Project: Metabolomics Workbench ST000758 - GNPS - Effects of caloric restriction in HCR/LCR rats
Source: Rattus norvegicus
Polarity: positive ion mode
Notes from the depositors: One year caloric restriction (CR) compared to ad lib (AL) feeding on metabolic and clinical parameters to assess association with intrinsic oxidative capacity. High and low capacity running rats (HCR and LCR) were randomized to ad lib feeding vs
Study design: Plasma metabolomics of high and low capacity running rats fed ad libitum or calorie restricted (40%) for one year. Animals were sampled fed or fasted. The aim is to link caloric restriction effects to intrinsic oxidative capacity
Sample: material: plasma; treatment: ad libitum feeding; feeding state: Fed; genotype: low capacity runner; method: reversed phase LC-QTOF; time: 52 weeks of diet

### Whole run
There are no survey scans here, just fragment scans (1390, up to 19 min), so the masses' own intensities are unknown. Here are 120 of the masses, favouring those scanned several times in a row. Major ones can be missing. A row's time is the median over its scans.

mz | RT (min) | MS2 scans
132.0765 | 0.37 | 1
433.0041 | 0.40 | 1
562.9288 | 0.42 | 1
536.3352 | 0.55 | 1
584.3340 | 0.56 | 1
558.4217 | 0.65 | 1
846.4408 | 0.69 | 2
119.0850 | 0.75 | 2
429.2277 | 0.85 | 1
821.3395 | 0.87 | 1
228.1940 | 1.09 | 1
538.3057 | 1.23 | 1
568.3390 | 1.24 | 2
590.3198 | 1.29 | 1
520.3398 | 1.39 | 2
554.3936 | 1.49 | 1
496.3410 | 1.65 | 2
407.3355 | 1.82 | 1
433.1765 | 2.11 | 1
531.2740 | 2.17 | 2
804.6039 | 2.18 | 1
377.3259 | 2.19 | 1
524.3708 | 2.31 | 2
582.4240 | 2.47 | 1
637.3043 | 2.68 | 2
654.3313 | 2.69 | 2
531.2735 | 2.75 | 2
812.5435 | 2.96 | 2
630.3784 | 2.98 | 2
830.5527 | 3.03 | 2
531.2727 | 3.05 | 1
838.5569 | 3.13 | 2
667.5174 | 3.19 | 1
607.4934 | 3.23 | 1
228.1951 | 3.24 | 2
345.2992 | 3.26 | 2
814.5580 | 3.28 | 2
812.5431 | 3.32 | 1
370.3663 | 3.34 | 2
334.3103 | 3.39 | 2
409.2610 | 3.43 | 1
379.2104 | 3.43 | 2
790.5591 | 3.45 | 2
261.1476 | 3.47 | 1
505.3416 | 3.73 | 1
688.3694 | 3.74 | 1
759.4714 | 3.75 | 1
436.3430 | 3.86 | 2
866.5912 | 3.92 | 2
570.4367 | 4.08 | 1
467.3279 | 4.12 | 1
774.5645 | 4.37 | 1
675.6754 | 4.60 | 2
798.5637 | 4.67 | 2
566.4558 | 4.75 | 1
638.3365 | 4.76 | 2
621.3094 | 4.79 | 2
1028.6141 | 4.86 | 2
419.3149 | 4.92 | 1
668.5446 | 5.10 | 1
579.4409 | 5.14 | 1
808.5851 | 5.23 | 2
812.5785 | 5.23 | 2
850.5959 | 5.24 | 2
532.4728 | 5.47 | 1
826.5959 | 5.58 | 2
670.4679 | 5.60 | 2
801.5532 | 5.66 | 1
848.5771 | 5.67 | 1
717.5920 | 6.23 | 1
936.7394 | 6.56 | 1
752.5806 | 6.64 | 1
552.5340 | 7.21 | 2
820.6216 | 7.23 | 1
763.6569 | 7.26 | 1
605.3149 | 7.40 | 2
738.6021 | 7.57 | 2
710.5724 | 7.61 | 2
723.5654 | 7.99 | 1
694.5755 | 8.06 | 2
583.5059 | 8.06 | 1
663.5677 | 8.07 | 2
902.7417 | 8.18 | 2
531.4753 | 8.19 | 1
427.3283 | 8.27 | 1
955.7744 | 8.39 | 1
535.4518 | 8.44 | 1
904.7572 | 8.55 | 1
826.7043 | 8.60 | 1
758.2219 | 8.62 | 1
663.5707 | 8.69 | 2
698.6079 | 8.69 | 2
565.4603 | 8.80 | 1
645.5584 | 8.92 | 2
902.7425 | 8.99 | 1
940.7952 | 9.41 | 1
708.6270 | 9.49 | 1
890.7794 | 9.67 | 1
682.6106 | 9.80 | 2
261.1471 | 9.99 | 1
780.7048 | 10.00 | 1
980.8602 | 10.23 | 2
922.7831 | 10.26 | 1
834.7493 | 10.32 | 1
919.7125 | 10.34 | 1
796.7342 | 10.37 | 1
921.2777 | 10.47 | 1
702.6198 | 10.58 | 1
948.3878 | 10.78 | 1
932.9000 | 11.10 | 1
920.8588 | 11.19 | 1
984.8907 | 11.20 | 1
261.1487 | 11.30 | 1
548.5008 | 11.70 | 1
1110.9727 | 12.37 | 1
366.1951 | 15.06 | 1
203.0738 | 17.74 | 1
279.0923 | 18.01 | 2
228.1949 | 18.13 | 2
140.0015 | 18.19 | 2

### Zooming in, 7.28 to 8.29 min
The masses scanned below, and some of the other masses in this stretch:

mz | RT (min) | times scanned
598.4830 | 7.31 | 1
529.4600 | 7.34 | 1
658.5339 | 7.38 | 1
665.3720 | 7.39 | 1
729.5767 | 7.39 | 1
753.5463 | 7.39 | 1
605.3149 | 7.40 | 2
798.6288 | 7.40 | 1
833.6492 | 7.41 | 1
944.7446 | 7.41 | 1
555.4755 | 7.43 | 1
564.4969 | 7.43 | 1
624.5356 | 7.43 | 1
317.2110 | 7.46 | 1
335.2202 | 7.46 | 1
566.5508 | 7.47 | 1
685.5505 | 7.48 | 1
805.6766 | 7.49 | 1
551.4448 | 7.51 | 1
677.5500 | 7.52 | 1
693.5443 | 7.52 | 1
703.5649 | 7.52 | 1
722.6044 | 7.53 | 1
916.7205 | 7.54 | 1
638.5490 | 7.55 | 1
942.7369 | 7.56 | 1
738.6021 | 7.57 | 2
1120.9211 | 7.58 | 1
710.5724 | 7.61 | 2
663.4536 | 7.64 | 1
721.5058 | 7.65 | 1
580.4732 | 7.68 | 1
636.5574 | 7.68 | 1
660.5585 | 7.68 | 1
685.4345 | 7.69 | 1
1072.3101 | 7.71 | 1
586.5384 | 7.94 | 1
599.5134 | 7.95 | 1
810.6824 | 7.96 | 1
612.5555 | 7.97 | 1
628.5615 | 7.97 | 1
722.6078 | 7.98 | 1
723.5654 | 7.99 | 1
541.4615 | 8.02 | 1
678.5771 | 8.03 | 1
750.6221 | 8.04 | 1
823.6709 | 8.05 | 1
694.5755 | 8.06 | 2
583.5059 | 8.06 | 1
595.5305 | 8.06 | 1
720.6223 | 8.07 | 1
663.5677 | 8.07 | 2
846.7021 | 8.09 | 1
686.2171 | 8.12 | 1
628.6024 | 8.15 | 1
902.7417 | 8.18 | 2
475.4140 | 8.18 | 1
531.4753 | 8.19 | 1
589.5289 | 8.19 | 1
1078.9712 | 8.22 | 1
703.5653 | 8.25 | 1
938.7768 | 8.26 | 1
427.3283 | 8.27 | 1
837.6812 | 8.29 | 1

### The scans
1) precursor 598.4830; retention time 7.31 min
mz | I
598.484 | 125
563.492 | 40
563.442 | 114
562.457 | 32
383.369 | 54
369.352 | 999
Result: A weak lead: CE 11:3;O2, C38H60O4, [M+NH4]+.
Annotated peaks: m/z 369.352 C27H45+; m/z 383.369 C28H47+; m/z 598.484 C38H64NO4+ precursor

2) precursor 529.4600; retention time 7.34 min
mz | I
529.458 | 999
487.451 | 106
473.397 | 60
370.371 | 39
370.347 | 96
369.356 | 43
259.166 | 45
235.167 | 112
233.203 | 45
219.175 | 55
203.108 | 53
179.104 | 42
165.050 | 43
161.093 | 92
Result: Tentative composition C35H61O3+. A better scan would help confirm this.

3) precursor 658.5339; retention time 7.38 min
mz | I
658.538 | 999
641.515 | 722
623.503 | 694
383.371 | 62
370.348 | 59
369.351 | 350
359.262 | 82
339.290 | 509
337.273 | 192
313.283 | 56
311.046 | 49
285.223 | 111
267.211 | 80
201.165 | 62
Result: Tentative composition C41H72NO5+.
Annotated peaks: m/z 201.165 C15H21+; m/z 267.211 C20H27+; m/z 285.223 C20H29O+; m/z 337.273 C21H37O3+; m/z 339.290 C21H39O3+; m/z 369.351 C27H45+; m/z 370.348 C26H44N+; m/z 383.371 C28H47+; m/z 623.503 C41H67O4+ (H2O + NH3 lost); m/z 641.515 C41H69O5+ (NH3 lost); m/z 658.538 C41H72NO5+ precursor

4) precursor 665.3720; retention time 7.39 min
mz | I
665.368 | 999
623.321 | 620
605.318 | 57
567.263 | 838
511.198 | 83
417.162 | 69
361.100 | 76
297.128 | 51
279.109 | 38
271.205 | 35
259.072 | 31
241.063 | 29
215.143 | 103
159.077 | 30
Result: Tentative formulas, best first: C30H58NaO14+ 0.10. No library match.

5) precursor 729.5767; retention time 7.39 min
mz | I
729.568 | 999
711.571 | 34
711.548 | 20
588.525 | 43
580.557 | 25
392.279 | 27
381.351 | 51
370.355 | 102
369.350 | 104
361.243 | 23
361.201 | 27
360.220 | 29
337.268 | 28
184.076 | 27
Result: Precursor loses H2O to 711.571. Formula: undetermined. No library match.

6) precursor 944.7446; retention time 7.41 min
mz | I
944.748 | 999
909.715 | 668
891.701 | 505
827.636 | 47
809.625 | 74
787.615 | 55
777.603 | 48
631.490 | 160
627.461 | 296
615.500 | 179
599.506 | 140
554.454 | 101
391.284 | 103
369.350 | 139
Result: Tentative composition C57H102NO9+.
Annotated peaks: m/z 369.350 C27H45+; m/z 391.284 C24H39O4+; m/z 599.506 C39H67O4+; m/z 615.500 C39H67O5+; m/z 627.461 C39H63O6+; m/z 631.490 C39H67O6+; m/z 787.615 C48H83O8+ (C9H19NO lost); m/z 827.636 C51H87O8+ (C6H15NO lost); m/z 909.715 C57H97O8+ (H2O + NH3 lost); m/z 944.748 C57H102NO9+ precursor

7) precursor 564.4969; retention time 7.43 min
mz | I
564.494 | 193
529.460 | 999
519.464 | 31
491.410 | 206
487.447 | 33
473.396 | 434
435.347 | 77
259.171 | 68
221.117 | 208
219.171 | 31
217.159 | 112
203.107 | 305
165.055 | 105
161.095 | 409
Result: Likely formula C35H62O4 ([M+NH4]+, ion C35H66NO4+). Likely class: Fatty Acyls.
Annotated peaks: m/z 161.095 C11H13O+; m/z 165.055 C9H9O3+; m/z 203.107 C13H15O2+; m/z 217.159 C15H21O+; m/z 221.117 C13H17O3+; m/z 259.171 C17H23O2+; m/z 435.347 C27H47O4+ (C8H19N lost); m/z 491.410 C31H55O4+ (C4H11N lost); m/z 529.460 C35H61O3+ (H2O + NH3 lost); m/z 564.494 C35H66NO4+ precursor
Structure candidates for C35H62O4 [M+NH4]+, most likely first: CCCCCCCCCCCCCCCCCCOC(=O)CC(O)c1cc(C(C)(C)C)c(O)c(C(C)(C)C)c1 (0.32); CCCCCCCCCCCCCCCCCCOC(=O)C(CO)c1cc(C(C)(C)C)c(O)c(C(C)(C)C)c1 (0.04); CCCCCCCCCCCCCCCCCCOC(=O)C(O)Cc1cc(C(C)(C)C)c(O)c(C(C)(C)C)c1 (0.04); CCCCCCCCCCCCCCCCCCOC(=O)CCc1cc(C(C)(C)C)c(OO)c(C(C)(C)C)c1 (0.04); something else (0.56)

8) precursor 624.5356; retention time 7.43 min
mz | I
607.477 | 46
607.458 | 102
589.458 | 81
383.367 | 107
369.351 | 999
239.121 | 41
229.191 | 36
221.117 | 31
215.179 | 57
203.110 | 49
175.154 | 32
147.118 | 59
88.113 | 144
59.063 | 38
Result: Tentative composition C38H72NO5+. What was isolated is the M+2 isotope of that ion.

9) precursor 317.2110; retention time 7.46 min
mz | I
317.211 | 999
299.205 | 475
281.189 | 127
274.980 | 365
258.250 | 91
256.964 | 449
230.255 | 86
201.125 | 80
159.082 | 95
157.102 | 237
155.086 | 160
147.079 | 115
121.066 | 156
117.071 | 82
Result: Likely formula C20H28O3 ([M+H]+, ion C20H29O3+).

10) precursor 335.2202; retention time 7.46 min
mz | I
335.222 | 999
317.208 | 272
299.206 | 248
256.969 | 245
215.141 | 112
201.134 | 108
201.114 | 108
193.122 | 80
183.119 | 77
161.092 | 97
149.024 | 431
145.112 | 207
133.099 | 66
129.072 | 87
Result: Likely formula C20H30O4 ([M+H]+, ion C20H31O4+).

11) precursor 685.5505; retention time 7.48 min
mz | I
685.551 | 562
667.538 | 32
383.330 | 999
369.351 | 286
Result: Tentative formulas, best first: C42H73N2O5+ 0.33. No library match.

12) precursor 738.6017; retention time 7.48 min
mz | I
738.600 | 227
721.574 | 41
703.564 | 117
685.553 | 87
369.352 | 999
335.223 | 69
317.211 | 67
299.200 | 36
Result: Tentatively CCCCCC(O)C=CC1C(O)CC(=O)C1CC=CCCCC(=O)OC1CCC2(C)C(=CCC3C2CCC2(C)C(C(C)CCCC(C)C)CCC32)C1 or a related isomer (C47H76O5, [M+NH4]+). Likely class: Steroids and steroid derivatives.
Annotated peaks: m/z 317.211 C20H29O3+; m/z 335.223 C20H31O4+; m/z 369.352 C27H45+; m/z 685.553 C47H73O3+ (2 H2O + NH3 lost); m/z 703.564 C47H75O4+ (H2O + NH3 lost); m/z 721.574 C47H77O5+ (NH3 lost); m/z 738.600 C47H80NO5+ precursor
Structure candidates for C47H76O5 [M+NH4]+, most likely first: CCCCCC(O)C=CC1C(O)CC(=O)C1CC=CCCCC(=O)OC1CCC2(C)C(=CCC3C2CCC2(C)C(C(C)CCCC(C)C)CCC32)C1 (0.30); something else (0.70)

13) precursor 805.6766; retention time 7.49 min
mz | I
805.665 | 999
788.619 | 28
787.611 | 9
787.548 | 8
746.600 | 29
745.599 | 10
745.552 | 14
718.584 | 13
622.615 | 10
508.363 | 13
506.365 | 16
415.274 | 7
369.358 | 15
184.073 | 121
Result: A weak lead: PC O-37:1, C45H90NO7P, [M+NH4]+.
Annotated peaks: m/z 184.073 C5H15NO4P+; m/z 506.365 C26H53NO6P+; m/z 622.615 C40H80NO3+ (C5H14NO4P lost)

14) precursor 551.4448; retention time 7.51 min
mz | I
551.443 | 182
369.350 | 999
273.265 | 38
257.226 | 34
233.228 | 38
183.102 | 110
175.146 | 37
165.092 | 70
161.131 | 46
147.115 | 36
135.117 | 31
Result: Likely the lipid CE 10:3;O (C37H58O3, [M+H]+).
Annotated peaks: m/z 161.131 C12H17+; m/z 165.092 C10H13O2+; m/z 183.102 C10H15O3+; m/z 369.350 C27H45+ (C10H14O3 lost); m/z 551.443 C37H59O3+ precursor

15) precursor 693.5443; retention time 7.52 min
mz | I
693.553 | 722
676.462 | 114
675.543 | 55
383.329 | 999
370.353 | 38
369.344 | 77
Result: Tentative composition C45H73O5+. This ion alone may not settle the call.
Annotated peaks: m/z 383.329 C27H43O+; m/z 693.553 C45H73O5+ precursor

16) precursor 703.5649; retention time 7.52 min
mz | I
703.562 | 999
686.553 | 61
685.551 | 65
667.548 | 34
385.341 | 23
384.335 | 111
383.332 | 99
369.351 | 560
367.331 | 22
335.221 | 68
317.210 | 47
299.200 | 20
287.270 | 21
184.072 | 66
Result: Tentative composition C47H75O4+. Likely class: Steroids and steroid derivatives.
Annotated peaks: m/z 317.210 C20H29O3+; m/z 335.221 C20H31O4+; m/z 369.351 C27H45+; m/z 383.332 C27H43O+; m/z 667.548 C47H71O2+ (2 H2O lost); m/z 685.551 C47H73O3+ (H2O lost); m/z 703.562 C47H75O4+ precursor

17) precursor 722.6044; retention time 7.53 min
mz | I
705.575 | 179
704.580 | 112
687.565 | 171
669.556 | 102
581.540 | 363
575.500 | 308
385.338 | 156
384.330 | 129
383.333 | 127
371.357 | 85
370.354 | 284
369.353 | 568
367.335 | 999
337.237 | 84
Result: Tentative formulas, best first: C42H80N3O6+ 0.16. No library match.

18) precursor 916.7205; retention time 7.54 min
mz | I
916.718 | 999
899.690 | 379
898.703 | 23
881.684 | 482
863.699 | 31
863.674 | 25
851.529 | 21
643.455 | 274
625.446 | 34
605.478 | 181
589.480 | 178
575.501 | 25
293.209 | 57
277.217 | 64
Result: Tentative composition C55H98NO9+.
Annotated peaks: m/z 277.217 C18H29O2+; m/z 293.209 C18H29O3+; m/z 575.501 C37H67O4+; m/z 589.480 C37H65O5+; m/z 605.478 C37H65O6+; m/z 643.455 C39H63O7+; m/z 863.674 C55H91O7+ (2 H2O + NH3 lost); m/z 863.699 C52H95O9+ (C3H3N lost); m/z 881.684 C55H93O8+ (H2O + NH3 lost); m/z 916.718 C55H98NO9+ precursor

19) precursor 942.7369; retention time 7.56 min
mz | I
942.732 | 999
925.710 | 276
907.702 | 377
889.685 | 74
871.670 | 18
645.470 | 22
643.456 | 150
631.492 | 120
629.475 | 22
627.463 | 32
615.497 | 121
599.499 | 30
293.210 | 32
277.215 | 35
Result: Tentative composition C55H101NNaO9+. This ion alone may not settle the call.
Annotated peaks: m/z 599.499 C37H68NaO4+; m/z 627.463 C37H64NaO6+; m/z 643.456 C37H64NaO7+; m/z 871.670 C51H92NaO9+ (C4H9N lost); m/z 925.710 C55H98NaO9+ (NH3 lost); m/z 942.732 C55H101NNaO9+ precursor

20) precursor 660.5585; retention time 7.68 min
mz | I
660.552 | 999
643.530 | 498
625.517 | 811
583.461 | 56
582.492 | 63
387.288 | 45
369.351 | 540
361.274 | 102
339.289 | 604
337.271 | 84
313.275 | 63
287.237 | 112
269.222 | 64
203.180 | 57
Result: DG 38:5, C41H70O5, [M+NH4]+; diacylglycerol by its class-specific fragments.
Annotated peaks: m/z 203.180 C15H23+; m/z 287.237 C20H31O+; m/z 313.275 C19H37O3+; m/z 339.289 C21H39O3+; m/z 361.274 C23H37O3+; m/z 369.351 C27H45+; m/z 387.288 C25H39O3+; m/z 582.492 C38H64NO3+; m/z 625.517 C41H69O4+ (H2O + NH3 lost); m/z 643.530 C41H71O5+ (NH3 lost); m/z 660.552 C41H74NO5+ precursor

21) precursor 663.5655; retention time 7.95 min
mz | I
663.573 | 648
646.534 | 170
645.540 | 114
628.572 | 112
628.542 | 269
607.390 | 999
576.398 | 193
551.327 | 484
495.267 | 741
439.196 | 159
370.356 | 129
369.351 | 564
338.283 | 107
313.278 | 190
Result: Tentative composition C40H75N2O5+.

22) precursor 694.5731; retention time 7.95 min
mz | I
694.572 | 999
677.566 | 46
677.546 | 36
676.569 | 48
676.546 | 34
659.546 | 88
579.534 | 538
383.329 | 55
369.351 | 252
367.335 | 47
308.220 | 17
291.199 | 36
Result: Likely formula C45H72O4 ([M+NH4]+, ion C45H76NO4+). Likely class: Steroids and steroid derivatives.
Annotated peaks: m/z 367.335 C27H43+; m/z 369.351 C27H45+; m/z 383.329 C27H43O+; m/z 579.534 C37H71O4+ (C8H5N lost); m/z 659.546 C45H71O3+ (H2O + NH3 lost); m/z 676.569 C45H74NO3+ (H2O lost); m/z 694.572 C45H76NO4+ precursor

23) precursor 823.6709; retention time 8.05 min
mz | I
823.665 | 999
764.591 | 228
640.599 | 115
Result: Lipid SM 41:1;O2 (C46H93N2O6P, [M+Na]+); chains and positions are not fixed.
Annotated peaks: m/z 764.591 C43H84NNaO6P+ (C3H9N lost); m/z 823.665 C46H93N2NaO6P+ precursor

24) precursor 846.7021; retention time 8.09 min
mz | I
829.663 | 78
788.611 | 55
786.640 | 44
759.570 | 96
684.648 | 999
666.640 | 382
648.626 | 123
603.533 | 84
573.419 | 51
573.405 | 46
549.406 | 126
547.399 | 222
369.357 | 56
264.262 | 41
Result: Likely formula C48H95NO10 ([M+H]+, ion C48H96NO10+). Likely class: Sphingolipids.
Annotated peaks: m/z 648.626 C42H82NO3+ (C6H14O7 lost); m/z 666.640 C42H84NO4+ (C6H12O6 lost); m/z 684.648 C42H86NO5+ (C6H10O5 lost); m/z 786.640 C45H88NO9+ (C3H8O lost)

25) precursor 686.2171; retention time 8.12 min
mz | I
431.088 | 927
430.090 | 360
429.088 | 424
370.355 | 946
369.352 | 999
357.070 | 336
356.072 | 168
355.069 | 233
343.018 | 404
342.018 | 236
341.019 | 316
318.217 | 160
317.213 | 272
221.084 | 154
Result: Formula: undetermined. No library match.

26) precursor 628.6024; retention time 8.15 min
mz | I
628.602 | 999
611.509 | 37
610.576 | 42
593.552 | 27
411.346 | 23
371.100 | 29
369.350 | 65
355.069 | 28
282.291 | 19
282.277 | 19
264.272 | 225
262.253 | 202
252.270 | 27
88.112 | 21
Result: Level 3: Cer 42:3;O2 | C42H79NO3 | [M+H-H2O]+. Sum composition; the individual chains are not resolved.
Annotated peaks: m/z 88.112 C5H14N+; m/z 252.270 C17H34N+; m/z 262.253 C18H32N+; m/z 369.350 C27H45+; m/z 628.602 C42H78NO2+ precursor

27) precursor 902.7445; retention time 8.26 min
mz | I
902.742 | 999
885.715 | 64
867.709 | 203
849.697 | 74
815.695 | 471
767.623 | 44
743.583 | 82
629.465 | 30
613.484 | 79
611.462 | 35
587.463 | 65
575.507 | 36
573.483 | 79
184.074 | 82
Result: Tentative composition C55H100NO8+.

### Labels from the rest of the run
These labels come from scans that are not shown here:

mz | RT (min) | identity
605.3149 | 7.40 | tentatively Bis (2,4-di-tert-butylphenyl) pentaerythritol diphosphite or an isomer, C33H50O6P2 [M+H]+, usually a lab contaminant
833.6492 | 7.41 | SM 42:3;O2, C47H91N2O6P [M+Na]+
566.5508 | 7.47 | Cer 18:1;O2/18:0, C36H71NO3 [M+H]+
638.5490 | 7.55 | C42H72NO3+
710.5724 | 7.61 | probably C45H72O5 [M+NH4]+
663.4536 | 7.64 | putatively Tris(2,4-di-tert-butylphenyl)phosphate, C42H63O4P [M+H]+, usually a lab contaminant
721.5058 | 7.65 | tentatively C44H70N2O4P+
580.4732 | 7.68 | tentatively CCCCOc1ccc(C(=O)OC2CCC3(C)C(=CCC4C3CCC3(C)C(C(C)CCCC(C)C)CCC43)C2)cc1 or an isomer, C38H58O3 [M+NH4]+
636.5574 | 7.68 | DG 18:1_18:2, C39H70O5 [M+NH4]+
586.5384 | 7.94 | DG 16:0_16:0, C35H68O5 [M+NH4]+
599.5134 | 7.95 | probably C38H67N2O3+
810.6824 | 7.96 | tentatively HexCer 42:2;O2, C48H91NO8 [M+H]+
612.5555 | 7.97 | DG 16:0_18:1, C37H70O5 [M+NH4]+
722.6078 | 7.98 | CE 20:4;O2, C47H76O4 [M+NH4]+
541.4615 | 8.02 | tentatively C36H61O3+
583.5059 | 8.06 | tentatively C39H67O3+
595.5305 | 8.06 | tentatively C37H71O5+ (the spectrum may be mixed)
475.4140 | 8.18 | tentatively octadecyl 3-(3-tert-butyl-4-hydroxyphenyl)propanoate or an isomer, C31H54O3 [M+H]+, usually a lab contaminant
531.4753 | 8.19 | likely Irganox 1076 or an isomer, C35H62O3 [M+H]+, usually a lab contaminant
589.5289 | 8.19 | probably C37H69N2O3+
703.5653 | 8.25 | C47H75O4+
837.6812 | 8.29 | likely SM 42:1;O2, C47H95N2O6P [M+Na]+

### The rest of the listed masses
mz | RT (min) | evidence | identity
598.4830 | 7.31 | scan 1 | tentatively CE 11:3;O2, C38H60O4 [M+NH4]+
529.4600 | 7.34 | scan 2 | tentatively C35H61O3+
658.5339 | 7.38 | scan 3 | tentatively C41H72NO5+
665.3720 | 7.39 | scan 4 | unlabelled
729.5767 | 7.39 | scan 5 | unlabelled
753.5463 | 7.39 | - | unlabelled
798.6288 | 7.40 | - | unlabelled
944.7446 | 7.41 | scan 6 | tentatively C57H102NO9+
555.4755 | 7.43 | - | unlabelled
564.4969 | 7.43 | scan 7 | probably C35H62O4 [M+NH4]+
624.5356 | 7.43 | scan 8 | perhaps an isotope peak of C38H72NO5+
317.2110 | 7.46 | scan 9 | probably C20H28O3 [M+H]+
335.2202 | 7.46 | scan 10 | probably C20H30O4 [M+H]+
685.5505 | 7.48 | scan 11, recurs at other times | unlabelled (perhaps background, or a peak's tail)
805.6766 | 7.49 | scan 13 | tentatively PC O-37:1, C45H90NO7P [M+NH4]+
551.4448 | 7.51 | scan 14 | likely CE 10:3;O, C37H58O3 [M+H]+
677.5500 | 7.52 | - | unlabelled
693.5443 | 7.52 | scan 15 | tentatively C45H73O5+
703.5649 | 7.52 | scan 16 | tentatively C47H75O4+
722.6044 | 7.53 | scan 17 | unlabelled
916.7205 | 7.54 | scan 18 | tentatively C55H98NO9+
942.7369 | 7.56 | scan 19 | tentatively C55H101NNaO9+
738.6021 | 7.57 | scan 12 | tentatively CCCCCC(O)C=CC1C(O)CC(=O)C1CC=CCCCC(=O)OC1CCC2(C)C(=CCC3C2CCC2(C)C(C(C)CCCC(C)C)CCC32)C1 or an isomer, C47H76O5 [M+NH4]+
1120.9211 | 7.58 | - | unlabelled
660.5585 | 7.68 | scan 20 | DG 38:5, C41H70O5 [M+NH4]+
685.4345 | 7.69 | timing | probably [M+Na]+ of the molecule that gives 663.4536 (putatively Tris(2,4-di-tert-butylphenyl)phosphate), usually a lab contaminant
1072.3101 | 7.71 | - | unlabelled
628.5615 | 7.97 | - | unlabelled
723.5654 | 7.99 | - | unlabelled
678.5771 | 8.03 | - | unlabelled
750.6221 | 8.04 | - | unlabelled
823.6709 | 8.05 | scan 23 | SM 41:1;O2, C46H93N2O6P [M+Na]+
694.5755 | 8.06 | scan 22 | probably C45H72O4 [M+NH4]+
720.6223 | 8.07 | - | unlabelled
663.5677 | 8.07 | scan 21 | tentatively C40H75N2O5+
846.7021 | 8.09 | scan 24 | probably C48H95NO10 [M+H]+
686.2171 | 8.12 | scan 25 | unlabelled
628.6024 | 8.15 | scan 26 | Cer 42:3;O2, C42H79NO3 [M+H-H2O]+
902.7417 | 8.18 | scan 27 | tentatively C55H100NO8+
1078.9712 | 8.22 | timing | probably [2M+NH4]+ of the molecule that gives 531.4753 (likely Irganox 1076 or an isomer), usually a lab contaminant
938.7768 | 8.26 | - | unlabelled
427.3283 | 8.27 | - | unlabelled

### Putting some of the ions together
- At 7.64 min, 2 masses probably come from one molecule, putatively Tris(2,4-di-tert-butylphenyl)phosphate (C42H63O4P), usually a lab contaminant: 663.4536 [M+H]+ and 685.4345 [M+Na]+.
- At 8.19 min, 2 masses probably come from one molecule, likely Irganox 1076 or an isomer (C35H62O3), usually a lab contaminant: 531.4753 [M+H]+ and 1078.9712 [2M+NH4]+.